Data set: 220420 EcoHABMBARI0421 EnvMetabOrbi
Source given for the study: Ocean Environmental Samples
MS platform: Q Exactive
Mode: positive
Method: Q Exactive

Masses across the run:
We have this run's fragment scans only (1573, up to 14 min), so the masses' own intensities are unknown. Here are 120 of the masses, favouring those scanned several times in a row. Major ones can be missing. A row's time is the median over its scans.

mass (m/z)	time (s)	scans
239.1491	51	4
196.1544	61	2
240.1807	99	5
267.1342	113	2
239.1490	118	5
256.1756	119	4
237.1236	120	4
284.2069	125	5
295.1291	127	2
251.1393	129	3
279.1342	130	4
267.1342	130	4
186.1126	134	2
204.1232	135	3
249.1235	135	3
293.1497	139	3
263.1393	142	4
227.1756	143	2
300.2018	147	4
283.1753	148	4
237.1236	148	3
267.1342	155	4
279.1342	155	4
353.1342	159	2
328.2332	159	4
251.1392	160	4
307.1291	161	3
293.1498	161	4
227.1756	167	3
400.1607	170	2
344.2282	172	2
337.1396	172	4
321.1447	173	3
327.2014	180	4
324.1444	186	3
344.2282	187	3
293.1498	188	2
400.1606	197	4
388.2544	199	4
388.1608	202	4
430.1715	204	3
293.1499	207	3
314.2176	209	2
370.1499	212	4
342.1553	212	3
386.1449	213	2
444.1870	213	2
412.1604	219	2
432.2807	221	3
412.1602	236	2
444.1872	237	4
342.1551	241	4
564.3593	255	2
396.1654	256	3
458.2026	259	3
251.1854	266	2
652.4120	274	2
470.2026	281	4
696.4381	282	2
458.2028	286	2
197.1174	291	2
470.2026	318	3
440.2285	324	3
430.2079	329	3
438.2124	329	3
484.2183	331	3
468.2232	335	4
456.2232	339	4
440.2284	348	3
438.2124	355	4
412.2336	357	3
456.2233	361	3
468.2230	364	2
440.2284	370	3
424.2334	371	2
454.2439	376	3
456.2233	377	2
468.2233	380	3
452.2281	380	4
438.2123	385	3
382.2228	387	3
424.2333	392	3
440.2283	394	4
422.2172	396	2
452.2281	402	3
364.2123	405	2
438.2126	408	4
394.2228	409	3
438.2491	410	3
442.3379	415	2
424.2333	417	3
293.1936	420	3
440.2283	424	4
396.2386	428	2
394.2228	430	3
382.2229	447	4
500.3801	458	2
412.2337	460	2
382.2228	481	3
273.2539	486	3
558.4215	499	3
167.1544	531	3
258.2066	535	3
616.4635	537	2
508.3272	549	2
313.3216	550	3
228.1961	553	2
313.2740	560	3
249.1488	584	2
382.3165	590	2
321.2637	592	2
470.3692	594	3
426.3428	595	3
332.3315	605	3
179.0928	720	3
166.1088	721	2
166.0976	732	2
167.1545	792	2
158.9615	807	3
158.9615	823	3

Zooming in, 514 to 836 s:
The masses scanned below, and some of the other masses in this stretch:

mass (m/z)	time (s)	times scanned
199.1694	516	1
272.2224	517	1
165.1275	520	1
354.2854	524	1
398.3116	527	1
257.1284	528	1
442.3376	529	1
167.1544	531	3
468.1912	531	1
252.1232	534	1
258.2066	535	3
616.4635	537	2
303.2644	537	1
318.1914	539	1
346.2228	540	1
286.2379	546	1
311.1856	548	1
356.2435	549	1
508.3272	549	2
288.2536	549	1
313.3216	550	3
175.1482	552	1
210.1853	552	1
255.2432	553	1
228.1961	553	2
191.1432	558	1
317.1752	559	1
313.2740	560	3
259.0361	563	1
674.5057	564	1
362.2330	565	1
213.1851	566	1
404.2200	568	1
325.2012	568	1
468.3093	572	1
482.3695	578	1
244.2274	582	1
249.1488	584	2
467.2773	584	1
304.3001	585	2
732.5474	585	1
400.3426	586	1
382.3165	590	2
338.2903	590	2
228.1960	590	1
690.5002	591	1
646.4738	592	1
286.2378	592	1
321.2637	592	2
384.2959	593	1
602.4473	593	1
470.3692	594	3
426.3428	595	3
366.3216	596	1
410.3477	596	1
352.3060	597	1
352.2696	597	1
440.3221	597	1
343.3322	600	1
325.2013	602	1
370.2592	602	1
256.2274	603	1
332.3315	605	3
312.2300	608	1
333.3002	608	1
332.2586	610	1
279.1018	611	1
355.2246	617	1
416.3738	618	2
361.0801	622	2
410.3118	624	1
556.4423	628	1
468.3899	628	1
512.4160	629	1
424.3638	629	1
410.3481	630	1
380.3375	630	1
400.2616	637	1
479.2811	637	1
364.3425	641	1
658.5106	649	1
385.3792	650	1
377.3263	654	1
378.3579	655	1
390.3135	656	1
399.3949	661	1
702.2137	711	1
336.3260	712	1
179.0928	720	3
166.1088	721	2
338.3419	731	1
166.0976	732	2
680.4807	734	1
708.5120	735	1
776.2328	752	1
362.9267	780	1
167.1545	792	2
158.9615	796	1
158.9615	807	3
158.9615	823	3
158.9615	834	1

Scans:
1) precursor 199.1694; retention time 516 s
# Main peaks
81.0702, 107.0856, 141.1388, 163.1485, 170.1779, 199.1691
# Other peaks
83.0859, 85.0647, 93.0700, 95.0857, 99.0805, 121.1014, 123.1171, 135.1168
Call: Likely formula C12H22O2 ([M+H]+, ion C12H23O2+). Estimated probability 1.00.
Peaks: 199.1691 precursor; 163.1485 C12H19+ loss of 2 H2O; 135.1168 C10H15+; 123.1171 C9H15+ loss of C3H8O2; 121.1014 C9H13+; 107.0856 C8H11+; 99.0805 C6H11O+; 95.0857 C7H11+; 93.0700 C7H9+; 85.0647 C5H9O+; 83.0859 C6H11+; 81.0702 C6H9+
Chance of each structure for C12H22O2 [M+H]+: Allyl nonanoate, C=CCOC(=O)CCCCCCCC 12%; 5-propan-2-ylnonane-2,8-dione, CC(=O)CCC(CCC(C)=O)C(C)C 3%; other 85%

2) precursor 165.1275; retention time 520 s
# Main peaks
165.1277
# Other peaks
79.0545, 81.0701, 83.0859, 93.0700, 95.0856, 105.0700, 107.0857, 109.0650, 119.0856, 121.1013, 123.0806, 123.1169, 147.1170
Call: Composition C11H17O+; not identified further. Estimated probability 1.00.
Peaks: 165.1277 precursor; 147.1170 C11H15+ loss of H2O; 123.1169 C9H15+ loss of C2H2O; 123.0806 C8H11O+ loss of C3H6; 121.1013 C9H13+ loss of C2H4O; 119.0856 C9H11+ loss of C2H6O; 109.0650 C7H9O+ loss of C4H8; 107.0857 C8H11+ loss of C3H6O; 105.0700 C8H9+ loss of C3H8O; 95.0856 C7H11+ loss of C4H6O; 93.0700 C7H9+ loss of C4H8O; 83.0859 C6H11+ loss of C5H6O; 81.0701 C6H9+ loss of C5H8O; 79.0545 C6H7+ loss of C5H10O

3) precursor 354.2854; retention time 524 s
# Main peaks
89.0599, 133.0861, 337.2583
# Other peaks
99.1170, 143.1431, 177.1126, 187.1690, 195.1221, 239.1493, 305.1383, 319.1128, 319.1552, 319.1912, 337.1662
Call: Likely formula C17H36O6 ([M+NH4]+, ion C17H40NO6+). Estimated probability 0.99.
Peaks: 337.2583 C17H37O6+ loss of NH3; 239.1493 C10H23O6+; 195.1221 C8H19O5+; 187.1690 C11H23O2+; 177.1126 C8H17O4+; 133.0861 C6H13O3+; 99.1170 C7H15+; 89.0599 C4H9O2+
Chance of each structure for C17H36O6 [M+NH4]+: CCC(C)CCCOCCOCCOCCOCCOCCO 19%; CC(C)CCCCOCCOCCOCCOCCOCCO 12%; 2-[2-[2-[2-(2-heptoxyethoxy)ethoxy]ethoxy]ethoxy]ethanol, CCCCCCCOCCOCCOCCOCCOCCO 9%; CCCC(C)CCOCCOCCOCCOCCOCCO 3%; other 57%

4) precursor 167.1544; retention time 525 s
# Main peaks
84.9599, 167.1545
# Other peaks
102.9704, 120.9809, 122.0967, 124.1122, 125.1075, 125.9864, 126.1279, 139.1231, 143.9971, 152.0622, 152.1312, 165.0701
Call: Ion formula probably C10H19N2+. This spectrum alone may not be enough to confirm it.

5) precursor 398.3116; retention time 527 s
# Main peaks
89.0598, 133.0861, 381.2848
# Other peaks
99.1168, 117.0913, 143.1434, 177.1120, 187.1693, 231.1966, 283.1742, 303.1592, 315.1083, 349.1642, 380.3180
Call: Likely formula C19H40O7 ([M+NH4]+, ion C19H44NO7+). Estimated probability 0.95.
Peaks: 381.2848 C19H41O7+ loss of NH3; 187.1693 C11H23O2+; 177.1120 C8H17O4+; 143.1434 C9H19O+; 133.0861 C6H13O3+; 117.0913 C6H13O2+; 99.1168 C7H15+; 89.0598 C4H9O2+
Chance of each structure for C19H40O7 [M+NH4]+: CCCCCCCOCCOCCOCCOCCOCCOCCO 35%; other 65%

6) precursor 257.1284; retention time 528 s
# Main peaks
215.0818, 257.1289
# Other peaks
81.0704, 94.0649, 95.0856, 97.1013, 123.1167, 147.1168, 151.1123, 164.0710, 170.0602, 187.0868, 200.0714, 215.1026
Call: Formula C15H16N2O2, ion [M+H]+. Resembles IPPD-Q (c1cccc(NC2=CC(=O)C(NC(C)C)=CC2=O)c1) but not peak for peak; possibly an isomer.
Peaks: 257.1289 precursor; 215.0818 C12H11N2O2+ loss of C3H6; 200.0714 C12H10NO2+ loss of C3H7N; 187.0868 C11H11N2O+ loss of C4H6O; 170.0602 C11H8NO+ loss of C4H9NO; 164.0710 C9H10NO2+ loss of C6H7N; 94.0649 C6H8N+

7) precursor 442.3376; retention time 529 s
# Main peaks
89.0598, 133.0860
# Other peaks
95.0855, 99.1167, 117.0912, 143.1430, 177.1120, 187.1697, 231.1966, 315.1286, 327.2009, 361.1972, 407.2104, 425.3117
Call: Likely formula C21H44O8 ([M+NH4]+, ion C21H48NO8+). Estimated probability 0.99.
Peaks: 425.3117 C21H45O8+ loss of NH3; 327.2009 C14H31O8+; 231.1966 C13H27O3+; 187.1697 C11H23O2+; 177.1120 C8H17O4+; 143.1430 C9H19O+; 133.0860 C6H13O3+; 99.1167 C7H15+; 89.0598 C4H9O2+
Chance of each structure for C21H44O8 [M+NH4]+: CCCCCCCOCCOCCOCCOCCOCCOCCOCCO 48%; CCC(C)CCCOCCOCCOCCOCCOCCOCCOCCO 6%; other 46%

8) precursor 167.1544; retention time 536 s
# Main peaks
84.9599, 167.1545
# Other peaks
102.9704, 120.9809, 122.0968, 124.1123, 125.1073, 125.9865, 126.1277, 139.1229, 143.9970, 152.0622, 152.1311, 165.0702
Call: Ion formula probably C10H19N2+. This spectrum alone may not be enough to confirm it.

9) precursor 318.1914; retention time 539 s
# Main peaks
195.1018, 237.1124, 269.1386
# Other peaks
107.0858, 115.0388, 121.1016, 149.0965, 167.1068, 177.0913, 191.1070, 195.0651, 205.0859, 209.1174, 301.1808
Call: Likely formula C15H24O6 ([M+NH4]+, ion C15H28NO6+). Estimated probability 0.99.
Peaks: 269.1386 C14H21O5+; 237.1124 C13H17O4+; 209.1174 C12H17O3+; 205.0859 C12H13O3+; 167.1068 C10H15O2+; 149.0965 C10H13O+

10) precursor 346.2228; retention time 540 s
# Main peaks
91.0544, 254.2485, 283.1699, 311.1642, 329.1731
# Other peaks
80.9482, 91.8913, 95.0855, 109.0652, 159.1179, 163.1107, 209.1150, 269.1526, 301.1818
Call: Ion formula probably C17H32NO6+. This spectrum alone may not be enough to confirm it.

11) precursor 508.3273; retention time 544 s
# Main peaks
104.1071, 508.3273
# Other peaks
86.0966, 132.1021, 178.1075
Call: [M+H]+ of C28H45NO7; probably CCC=CCC=CCC=CCC=CCC=CCC(=O)OCC(O)COC(OCC[N+](C)(C)C)C(=O)[O-] or a near isomer. Estimated probability 0.71.
Peaks: 508.3273 precursor; 178.1075 C7H16NO4+; 132.1021 C6H14NO2+; 104.1071 C5H14NO+; 86.0966 C5H12N+

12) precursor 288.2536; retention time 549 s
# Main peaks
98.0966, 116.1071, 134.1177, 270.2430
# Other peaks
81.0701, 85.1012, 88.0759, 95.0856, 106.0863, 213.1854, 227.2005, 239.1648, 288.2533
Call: [M+H]+ of C16H33NO3; best candidate, uncertain: N,N-bis(2-hydroxypropyl)decanamide, CCCCCCCCCC(=O)N(CC(C)O)CC(C)O. Estimated probability 0.55. Likely class: Fatty Acyls.
Peaks: 288.2533 precursor; 270.2430 C16H32NO2+ loss of H2O; 227.2005 C14H27O2+ loss of C2H7NO; 213.1854 C13H25O2+ loss of C3H9NO; 134.1177 C6H16NO2+; 116.1071 C6H14NO+; 98.0966 C6H12N+; 88.0759 C4H10NO+; 81.0701 C6H9+
Chance of each structure for C16H33NO3 [M+H]+: N,N-bis(2-hydroxypropyl)decanamide, CCCCCCCCCC(=O)N(CC(C)O)CC(C)O 55%; other 45%

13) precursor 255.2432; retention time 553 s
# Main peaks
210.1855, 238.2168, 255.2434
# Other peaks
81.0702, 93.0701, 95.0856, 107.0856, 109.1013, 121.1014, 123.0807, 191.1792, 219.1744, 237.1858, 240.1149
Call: Formula C15H30N2O ([M+H]+), rings plus double bonds: 2. No structure assigned.
Peaks: 255.2434 precursor; 238.2168 C15H28NO+ loss of NH3; 210.1855 C13H24NO+ loss of C2H7N; 191.1792 C14H23+; 121.1014 C9H13+; 109.1013 C8H13+; 107.0856 C8H11+; 95.0856 C7H11+; 81.0702 C6H9+

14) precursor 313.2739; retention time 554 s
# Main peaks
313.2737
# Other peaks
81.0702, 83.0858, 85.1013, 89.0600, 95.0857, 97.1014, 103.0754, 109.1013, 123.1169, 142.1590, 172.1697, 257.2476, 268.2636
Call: Ion formula probably C19H37O3+. Estimated probability 0.88.
Peaks: 313.2737 precursor; 257.2476 C16H33O2+ loss of C3H4O; 123.1169 C9H15+; 109.1013 C8H13+; 103.0754 C5H11O2+; 97.1014 C7H13+; 95.0857 C7H11+; 85.1013 C6H13+; 83.0858 C6H11+; 81.0702 C6H9+

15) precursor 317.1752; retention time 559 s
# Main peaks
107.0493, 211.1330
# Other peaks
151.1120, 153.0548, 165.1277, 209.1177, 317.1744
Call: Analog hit: 1-(2,6-dimethoxyphenyl)-3-(4-hydroxyphenyl)propan-1-one | COc1cccc(OC)c1C(=O)CCc1ccc(O)cc1 | [M+H]+ | delta +30.0470 | +C2H6. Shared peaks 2, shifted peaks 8. So [M+H]+ of C19H24O4. The link is tentative.
Peaks: 317.1744 precursor; 211.1330 C12H19O3+; 165.1277 C11H17O+; 151.1120 C10H15O+; 107.0493 C7H7O+

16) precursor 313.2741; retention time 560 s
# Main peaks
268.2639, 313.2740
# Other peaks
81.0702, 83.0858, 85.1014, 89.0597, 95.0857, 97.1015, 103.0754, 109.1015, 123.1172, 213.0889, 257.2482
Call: Composition C19H37O3+; not identified further.

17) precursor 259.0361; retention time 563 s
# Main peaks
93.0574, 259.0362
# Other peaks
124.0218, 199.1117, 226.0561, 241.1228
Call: Likely formula C13H10N2S2 ([M+H]+, ion C13H11N2S2+). Estimated probability 0.72.
Peaks: 259.0362 precursor; 226.0561 C13H10N2S+•; 124.0218 C6H6NS+; 93.0574 C6H7N+•
Chance of each structure for C13H10N2S2 [M+H]+: 4-(1,3-benzothiazol-2-ylsulfanyl)aniline, Nc1ccc(Sc2nc3ccccc3s2)cc1 10%; other 90%

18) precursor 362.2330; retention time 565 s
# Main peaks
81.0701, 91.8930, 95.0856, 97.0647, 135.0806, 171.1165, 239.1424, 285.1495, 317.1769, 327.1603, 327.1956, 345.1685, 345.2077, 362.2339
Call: Composition C21H32NO4+; not identified further. Estimated probability 0.98.
Peaks: 362.2339 precursor; 327.1956 C21H27O3+ loss of H2O + NH3; 285.1495 C18H21O3+; 171.1165 C13H15+; 135.0806 C9H11O+; 97.0647 C6H9O+; 95.0856 C7H11+; 81.0701 C6H9+
Chance of each structure for C21H28O4 [M+NH4]+: 11-Nor-9-carboxy-.DELTA.9-THC, CCCCCc1cc(O)c2c(c1)OC(C)(C)C1CCC(C(=O)O)=CC21 6%; C=C(C)C1CC23C(=O)C(C)(CC2C1(C)C)C(=O)C(C(=O)C(C)C)=C3O 4%; other 90%

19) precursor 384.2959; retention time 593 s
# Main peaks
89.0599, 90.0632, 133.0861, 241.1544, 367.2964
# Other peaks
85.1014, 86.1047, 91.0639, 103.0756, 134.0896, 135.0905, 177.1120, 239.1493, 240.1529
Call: Ion formula probably C18H42NO7+.

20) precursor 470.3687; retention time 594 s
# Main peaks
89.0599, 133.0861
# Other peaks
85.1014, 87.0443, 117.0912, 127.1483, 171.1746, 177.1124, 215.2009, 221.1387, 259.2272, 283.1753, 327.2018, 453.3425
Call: [M+NH4]+ of C23H48O8; best candidate, uncertain: CCCCCCCCCOCCOCCOCCOCCOCCOCCOCCO. Estimated probability 0.62.
Peaks: 453.3425 C23H49O8+ loss of NH3; 327.2018 C14H31O8+; 215.2009 C13H27O2+; 177.1124 C8H17O4+; 133.0861 C6H13O3+; 117.0912 C6H13O2+; 89.0599 C4H9O2+; 85.1014 C6H13+
Chance of each structure for C23H48O8 [M+NH4]+: CCCCCCCCCOCCOCCOCCOCCOCCOCCOCCO 62%; other 38%

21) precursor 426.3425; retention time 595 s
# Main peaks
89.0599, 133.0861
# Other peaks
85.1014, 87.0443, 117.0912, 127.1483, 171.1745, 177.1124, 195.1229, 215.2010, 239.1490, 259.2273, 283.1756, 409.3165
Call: [M+NH4]+ of C21H44O7; best candidate, uncertain: CCCCCCCCCOCCOCCOCCOCCOCCOCCO. Estimated probability 0.66. Likely class: Organooxygen compounds.
Peaks: 409.3165 C21H45O7+ loss of NH3; 283.1756 C12H27O7+; 215.2010 C13H27O2+; 177.1124 C8H17O4+; 133.0861 C6H13O3+; 89.0599 C4H9O2+; 85.1014 C6H13+
Chance of each structure for C21H44O7 [M+NH4]+: CCCCCCCCCOCCOCCOCCOCCOCCOCCO 66%; other 34%

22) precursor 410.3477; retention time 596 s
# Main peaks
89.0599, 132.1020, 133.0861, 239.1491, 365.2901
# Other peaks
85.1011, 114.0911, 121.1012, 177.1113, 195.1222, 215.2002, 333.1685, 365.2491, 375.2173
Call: Ion formula probably C21H48NO6+. Estimated probability 0.81.
Peaks: 365.2901 C19H41O6+ loss of C2H7N; 239.1491 C10H23O6+; 215.2002 C13H27O2+; 195.1222 C8H19O5+; 121.1012 C9H13+; 85.1011 C6H13+

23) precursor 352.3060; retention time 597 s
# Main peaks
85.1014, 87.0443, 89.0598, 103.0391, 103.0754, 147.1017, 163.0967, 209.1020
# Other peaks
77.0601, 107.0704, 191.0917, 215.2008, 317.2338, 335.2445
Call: Ion formula probably C18H42NO5+. This spectrum alone may not be enough to confirm it. Estimated probability 0.67.
Peaks: 163.0967 C7H15O4+; 147.1017 C7H15O3+; 107.0704 C4H11O3+; 103.0754 C5H11O2+; 103.0391 C4H7O3+; 87.0443 C4H7O2+; 85.1014 C6H13+; 77.0601 C3H9O2+
Chance of each structure for C18H38O5 [M+NH4]+: 2-[2-[2-(2-decoxyethoxy)ethoxy]ethoxy]ethanol, CCCCCCCCCCOCCOCCOCCOCCO 20%; 2-[2-[2-(2-decan-2-yloxyethoxy)ethoxy]ethoxy]ethanol, CCCCCCCCC(C)OCCOCCOCCOCCO 11%; other 69%

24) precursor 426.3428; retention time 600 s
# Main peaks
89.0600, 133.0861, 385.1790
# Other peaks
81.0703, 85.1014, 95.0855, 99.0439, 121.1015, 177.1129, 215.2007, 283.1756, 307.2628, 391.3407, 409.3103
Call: Composition C21H48NO7+; not identified further. A better scan would help confirm this. Estimated probability 0.96.
Peaks: 307.2628 C20H35O2+; 283.1756 C12H27O7+; 215.2007 C13H27O2+; 177.1129 C8H17O4+; 133.0861 C6H13O3+; 121.1015 C9H13+; 99.0439 C5H7O2+; 95.0855 C7H11+; 89.0600 C4H9O2+; 85.1014 C6H13+; 81.0703 C6H9+

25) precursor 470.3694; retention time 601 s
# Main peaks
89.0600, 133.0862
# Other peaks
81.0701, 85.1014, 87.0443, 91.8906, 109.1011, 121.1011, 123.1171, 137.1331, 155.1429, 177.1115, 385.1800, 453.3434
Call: Ion formula probably C23H52NO8+. Estimated probability 0.57.
Peaks: 453.3434 C23H49O8+ loss of NH3; 177.1115 C8H17O4+; 155.1429 C10H19O+; 137.1331 C10H17+; 133.0862 C6H13O3+; 123.1171 C9H15+; 121.1011 C9H13+; 109.1011 C8H13+; 89.0600 C4H9O2+; 87.0443 C4H7O2+; 85.1014 C6H13+; 81.0701 C6H9+

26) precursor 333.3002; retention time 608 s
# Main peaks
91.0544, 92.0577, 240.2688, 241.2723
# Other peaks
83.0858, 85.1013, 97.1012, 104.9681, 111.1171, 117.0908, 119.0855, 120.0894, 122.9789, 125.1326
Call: Likely formula C19H40O4 ([M+H]+, ion C19H41O4+).

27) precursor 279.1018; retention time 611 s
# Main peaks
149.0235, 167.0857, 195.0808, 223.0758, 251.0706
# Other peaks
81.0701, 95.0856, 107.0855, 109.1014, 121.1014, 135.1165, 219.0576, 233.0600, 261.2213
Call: Likely formula C18H14O3 ([M+H]+, ion C18H15O3+). Estimated probability 0.80.
Peaks: 251.0706 C16H11O3+ loss of C2H4; 233.0600 C16H9O2+ loss of C2H6O; 223.0758 C15H11O2+ loss of C3H4O; 195.0808 C14H11O+ loss of C4H4O2; 167.0857 C13H11+; 149.0235 C8H5O3+; 81.0701 C6H9+
Chance of each structure: 2-ethoxy-3-phenylnaphthalene-1,4-dione, CCOC1=C(c2ccccc2)C(=O)c2ccccc2C1=O as [M+H]+ 49%; 2-ethoxy-6-phenylnaphthalene-1,4-dione, CCOC1=CC(=O)c2cc(-c3ccccc3)ccc2C1=O as [M+H]+ 7%; ethyl 2-[3-(2-hydroxyphenyl)prop-2-enoyl]benzoate, CCOC(=O)c1ccccc1C(=O)C=Cc1ccccc1O as [M+H-H2O]+ 4%; CCOC1=C(c2ccccc2)C(=O)C(=O)c2ccccc21 as [M+H]+ (in silico) 3%; other 37%

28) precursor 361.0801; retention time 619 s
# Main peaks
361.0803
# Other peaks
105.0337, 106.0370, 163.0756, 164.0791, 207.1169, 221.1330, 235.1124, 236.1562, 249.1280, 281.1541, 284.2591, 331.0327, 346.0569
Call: Ranked ion formulas (unconfirmed): C13H18N2O8P+, score 0.30.

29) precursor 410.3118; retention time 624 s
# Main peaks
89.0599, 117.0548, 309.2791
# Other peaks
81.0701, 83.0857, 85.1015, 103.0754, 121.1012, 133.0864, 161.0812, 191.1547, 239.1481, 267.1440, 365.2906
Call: Small ions: 161.0812 C7H13O4+, 133.0864 C6H13O3+, 117.0548 C5H9O3+, 103.0754 C5H11O2+, 89.0599 C4H9O2+, 85.1015 C6H13+, 83.0857 C6H11+. Commonly read as 89.0599 (polyethylene glycol unit), though other structures fit. Ranked ion formulas (unconfirmed): C20H44NO7+, score 0.33.

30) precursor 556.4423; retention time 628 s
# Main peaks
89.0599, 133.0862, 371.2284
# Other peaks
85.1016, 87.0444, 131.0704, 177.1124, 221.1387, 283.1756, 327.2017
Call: [M+NH4]+ of C28H58O9; probably Octaethylene glycol monododecyl ether, CCCCCCCCCCCCOCCOCCOCCOCCOCCOCCOCCOCCO or a near isomer. Estimated probability 0.75. Likely class: Organooxygen compounds.
Peaks: 371.2284 C16H35O9+; 327.2017 C14H31O8+; 283.1756 C12H27O7+; 177.1124 C8H17O4+; 133.0862 C6H13O3+; 89.0599 C4H9O2+; 87.0444 C4H7O2+

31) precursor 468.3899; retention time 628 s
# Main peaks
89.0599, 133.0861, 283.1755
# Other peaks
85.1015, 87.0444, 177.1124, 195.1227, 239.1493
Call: Likely formula C24H50O7 ([M+NH4]+, ion C24H54NO7+). Estimated probability 0.84.
Peaks: 283.1755 C12H27O7+; 239.1493 C10H23O6+; 195.1227 C8H19O5+
Chance of each structure for C24H50O7 [M+NH4]+: Hexaethylene glycol monododecyl ether, CCCCCCCCCCCCOCCOCCOCCOCCOCCOCCO 38%; CCCCCCCCCCC(C)OCCOCCOCCOCCOCCOCCO (in silico) 5%; other 57%

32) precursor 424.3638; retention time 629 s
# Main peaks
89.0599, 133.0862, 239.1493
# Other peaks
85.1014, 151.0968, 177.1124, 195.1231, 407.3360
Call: [M+NH4]+ of C22H46O6; probably Laureth-5, CCCCCCCCCCCCOCCOCCOCCOCCOCCO or a near isomer. Estimated probability 0.80.
Peaks: 239.1493 C10H23O6+; 195.1231 C8H19O5+; 151.0968 C6H15O4+; 85.1014 C6H13+

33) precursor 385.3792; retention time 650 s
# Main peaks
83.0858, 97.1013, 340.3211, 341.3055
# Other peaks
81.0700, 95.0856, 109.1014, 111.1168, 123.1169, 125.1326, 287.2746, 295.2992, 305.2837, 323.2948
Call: Losses from the precursor: C2H7N to 340.3211. Small ions: 125.1326 C9H17+, 123.1169 C9H15+, 111.1168 C8H15+, 109.1014 C8H13+, 97.1013 C7H13+, 95.0856 C7H11+, 83.0858 C6H11+, 81.0700 C6H9+.

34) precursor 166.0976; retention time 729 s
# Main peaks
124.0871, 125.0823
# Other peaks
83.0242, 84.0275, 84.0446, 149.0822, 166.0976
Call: Likely formula C8H11N3O ([M+H]+, ion C8H12N3O+). Estimated probability 0.87.
Peaks: 166.0976 precursor; 124.0871 C6H10N3+ loss of C2H2O
Chance of each structure for C8H11N3O [M+H]+: N-(2,5-dimethylpyrimidin-4-yl)acetamide, CC(=O)Nc1nc(C)ncc1C (in silico) 9%; CC(=O)Nc1cnc(C)nc1C (in silico) 4%; CC(=O)Nc1nc(C)cnc1C (in silico) 4%; other 83%

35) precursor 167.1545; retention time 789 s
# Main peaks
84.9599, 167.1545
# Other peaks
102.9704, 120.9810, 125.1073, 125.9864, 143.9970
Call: Ion formula probably C10H19N2+. This spectrum alone may not be enough to confirm it. Some main peaks are unassigned, so the spectrum may be mixed.

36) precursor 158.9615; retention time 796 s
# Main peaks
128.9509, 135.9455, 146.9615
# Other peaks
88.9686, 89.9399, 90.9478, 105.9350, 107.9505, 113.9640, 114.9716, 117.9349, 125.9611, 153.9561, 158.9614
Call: Likely salt cluster ion. Estimated probability 0.80.

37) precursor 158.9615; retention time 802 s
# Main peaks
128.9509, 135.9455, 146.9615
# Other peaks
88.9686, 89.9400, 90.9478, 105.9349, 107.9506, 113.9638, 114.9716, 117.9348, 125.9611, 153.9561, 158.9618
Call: Likely salt cluster ion. Estimated probability 0.80.

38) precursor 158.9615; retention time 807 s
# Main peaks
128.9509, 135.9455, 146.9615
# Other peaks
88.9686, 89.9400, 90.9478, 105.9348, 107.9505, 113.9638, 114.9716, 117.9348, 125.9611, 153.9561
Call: Likely salt cluster ion. Estimated probability 0.80.

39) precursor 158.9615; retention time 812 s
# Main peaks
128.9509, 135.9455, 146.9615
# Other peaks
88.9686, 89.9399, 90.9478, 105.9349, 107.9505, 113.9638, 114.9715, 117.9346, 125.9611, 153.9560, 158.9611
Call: Likely salt cluster ion. Estimated probability 0.80.

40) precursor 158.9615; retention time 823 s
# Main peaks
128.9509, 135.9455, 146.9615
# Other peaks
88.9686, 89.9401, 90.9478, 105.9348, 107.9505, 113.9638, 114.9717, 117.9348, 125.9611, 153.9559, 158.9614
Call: Likely salt cluster ion. Estimated probability 0.80.

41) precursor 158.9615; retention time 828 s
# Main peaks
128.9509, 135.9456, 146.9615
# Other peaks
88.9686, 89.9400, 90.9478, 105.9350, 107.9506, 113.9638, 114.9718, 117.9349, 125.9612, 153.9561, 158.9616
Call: Likely salt cluster ion. Estimated probability 0.80.

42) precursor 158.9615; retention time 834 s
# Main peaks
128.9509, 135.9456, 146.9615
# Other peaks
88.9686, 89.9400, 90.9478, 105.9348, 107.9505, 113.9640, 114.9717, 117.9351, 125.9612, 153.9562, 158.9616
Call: Likely salt cluster ion. Estimated probability 0.80.

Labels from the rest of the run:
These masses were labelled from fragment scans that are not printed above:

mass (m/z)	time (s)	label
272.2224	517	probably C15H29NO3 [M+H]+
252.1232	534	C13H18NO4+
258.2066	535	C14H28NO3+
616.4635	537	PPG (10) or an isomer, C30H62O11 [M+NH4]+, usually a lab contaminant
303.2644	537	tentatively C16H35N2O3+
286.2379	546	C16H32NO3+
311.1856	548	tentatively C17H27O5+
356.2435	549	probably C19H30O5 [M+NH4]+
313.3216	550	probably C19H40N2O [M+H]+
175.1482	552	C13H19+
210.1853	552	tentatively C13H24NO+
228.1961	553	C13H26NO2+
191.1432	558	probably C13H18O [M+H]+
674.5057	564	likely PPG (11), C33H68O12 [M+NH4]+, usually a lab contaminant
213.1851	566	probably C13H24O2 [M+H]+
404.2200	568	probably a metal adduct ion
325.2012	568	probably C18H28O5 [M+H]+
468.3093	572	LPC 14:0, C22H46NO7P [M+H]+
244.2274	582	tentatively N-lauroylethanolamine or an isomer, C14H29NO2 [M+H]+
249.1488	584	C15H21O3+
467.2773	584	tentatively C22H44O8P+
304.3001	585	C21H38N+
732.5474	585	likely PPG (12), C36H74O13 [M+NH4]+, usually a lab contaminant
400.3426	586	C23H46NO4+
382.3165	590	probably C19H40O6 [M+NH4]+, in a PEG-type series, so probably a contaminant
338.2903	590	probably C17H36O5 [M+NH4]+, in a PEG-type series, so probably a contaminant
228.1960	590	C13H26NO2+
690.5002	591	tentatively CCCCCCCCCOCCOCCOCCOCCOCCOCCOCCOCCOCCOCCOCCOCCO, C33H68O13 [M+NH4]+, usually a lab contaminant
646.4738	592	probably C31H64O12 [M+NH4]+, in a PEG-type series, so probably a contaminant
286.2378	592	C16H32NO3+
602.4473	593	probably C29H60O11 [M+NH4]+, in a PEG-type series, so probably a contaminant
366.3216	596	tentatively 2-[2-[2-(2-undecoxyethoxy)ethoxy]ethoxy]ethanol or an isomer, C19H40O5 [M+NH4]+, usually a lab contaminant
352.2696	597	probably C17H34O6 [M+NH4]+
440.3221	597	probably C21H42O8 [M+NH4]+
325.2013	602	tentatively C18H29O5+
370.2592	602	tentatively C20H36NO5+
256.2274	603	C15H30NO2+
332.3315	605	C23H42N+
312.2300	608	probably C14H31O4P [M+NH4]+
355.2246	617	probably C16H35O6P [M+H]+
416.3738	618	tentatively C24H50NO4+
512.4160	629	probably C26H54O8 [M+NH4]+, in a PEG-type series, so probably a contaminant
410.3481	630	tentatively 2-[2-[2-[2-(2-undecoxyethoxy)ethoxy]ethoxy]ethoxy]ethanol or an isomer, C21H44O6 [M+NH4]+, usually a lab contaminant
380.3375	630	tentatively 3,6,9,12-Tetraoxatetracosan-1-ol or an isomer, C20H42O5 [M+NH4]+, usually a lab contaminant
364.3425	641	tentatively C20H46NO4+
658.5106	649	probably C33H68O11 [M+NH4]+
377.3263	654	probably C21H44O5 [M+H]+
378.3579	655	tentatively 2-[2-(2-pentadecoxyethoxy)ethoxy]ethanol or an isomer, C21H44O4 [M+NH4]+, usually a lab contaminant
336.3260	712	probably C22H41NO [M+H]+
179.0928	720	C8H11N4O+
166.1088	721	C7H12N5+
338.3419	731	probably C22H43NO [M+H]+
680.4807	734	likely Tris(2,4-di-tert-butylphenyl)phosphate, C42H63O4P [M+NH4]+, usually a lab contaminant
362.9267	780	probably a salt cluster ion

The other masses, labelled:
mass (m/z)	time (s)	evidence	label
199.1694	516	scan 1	probably C12H22O2 [M+H]+
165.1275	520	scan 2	C11H17O+
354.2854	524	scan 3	probably C17H36O6 [M+NH4]+
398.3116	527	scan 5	probably C19H40O7 [M+NH4]+
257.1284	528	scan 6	tentatively IPPD-Q or an isomer, C15H16N2O2 [M+H]+, usually a lab contaminant
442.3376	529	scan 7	probably C21H44O8 [M+NH4]+
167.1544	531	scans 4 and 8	tentatively C10H19N2+
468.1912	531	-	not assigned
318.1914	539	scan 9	probably C15H24O6 [M+NH4]+
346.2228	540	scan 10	tentatively C17H32NO6+
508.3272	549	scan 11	likely CCC=CCC=CCC=CCC=CCC=CCC(=O)OCC(O)COC(OCC[N+](C)(C)C)C(=O)[O-] or an isomer, C28H45NO7 [M+H]+
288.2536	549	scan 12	tentatively N,N-bis(2-hydroxypropyl)decanamide, C16H33NO3 [M+H]+, usually a lab contaminant
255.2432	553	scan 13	probably C15H30N2O [M+H]+
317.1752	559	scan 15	probably C19H24O4 [M+H]+
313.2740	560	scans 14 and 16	tentatively C19H37O3+
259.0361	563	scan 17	probably C13H10N2S2 [M+H]+
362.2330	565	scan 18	C21H32NO4+
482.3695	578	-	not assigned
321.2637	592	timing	probably [M+H]+ of the molecule that gives 338.2903 (C17H36O5), in a PEG-type series, so probably a contaminant
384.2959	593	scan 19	tentatively C18H42NO7+
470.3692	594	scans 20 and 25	tentatively CCCCCCCCCOCCOCCOCCOCCOCCOCCOCCO, C23H48O8 [M+NH4]+, usually a lab contaminant
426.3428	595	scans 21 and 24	tentatively CCCCCCCCCOCCOCCOCCOCCOCCOCCO, C21H44O7 [M+NH4]+, usually a lab contaminant
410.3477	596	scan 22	tentatively C21H48NO6+
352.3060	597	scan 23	tentatively C18H42NO5+
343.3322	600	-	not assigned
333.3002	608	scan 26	probably C19H40O4 [M+H]+
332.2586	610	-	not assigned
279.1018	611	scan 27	probably C18H14O3 [M+H]+
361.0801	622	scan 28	not assigned
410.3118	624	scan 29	not assigned
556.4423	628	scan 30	likely Octaethylene glycol monododecyl ether or an isomer, C28H58O9 [M+NH4]+, usually a lab contaminant
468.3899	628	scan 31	probably C24H50O7 [M+NH4]+, in a PEG-type series, so probably a contaminant
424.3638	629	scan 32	likely Laureth-5 or an isomer, C22H46O6 [M+NH4]+, usually a lab contaminant
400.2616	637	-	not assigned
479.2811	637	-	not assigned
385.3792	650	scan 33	not assigned
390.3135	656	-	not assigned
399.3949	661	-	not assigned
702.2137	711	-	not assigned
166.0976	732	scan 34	probably C8H11N3O [M+H]+
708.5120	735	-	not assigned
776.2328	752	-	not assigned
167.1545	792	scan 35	tentatively C10H19N2+ (the spectrum may be mixed)
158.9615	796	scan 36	probably a salt cluster ion
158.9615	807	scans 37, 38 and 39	probably a salt cluster ion
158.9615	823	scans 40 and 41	probably a salt cluster ion
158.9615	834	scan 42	probably a salt cluster ion

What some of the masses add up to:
- At 590 s, 2 masses probably come from one molecule, C17H36O5, in a PEG-type series, so probably a contaminant: 338.2903 [M+NH4]+ and 321.2637 [M+H]+.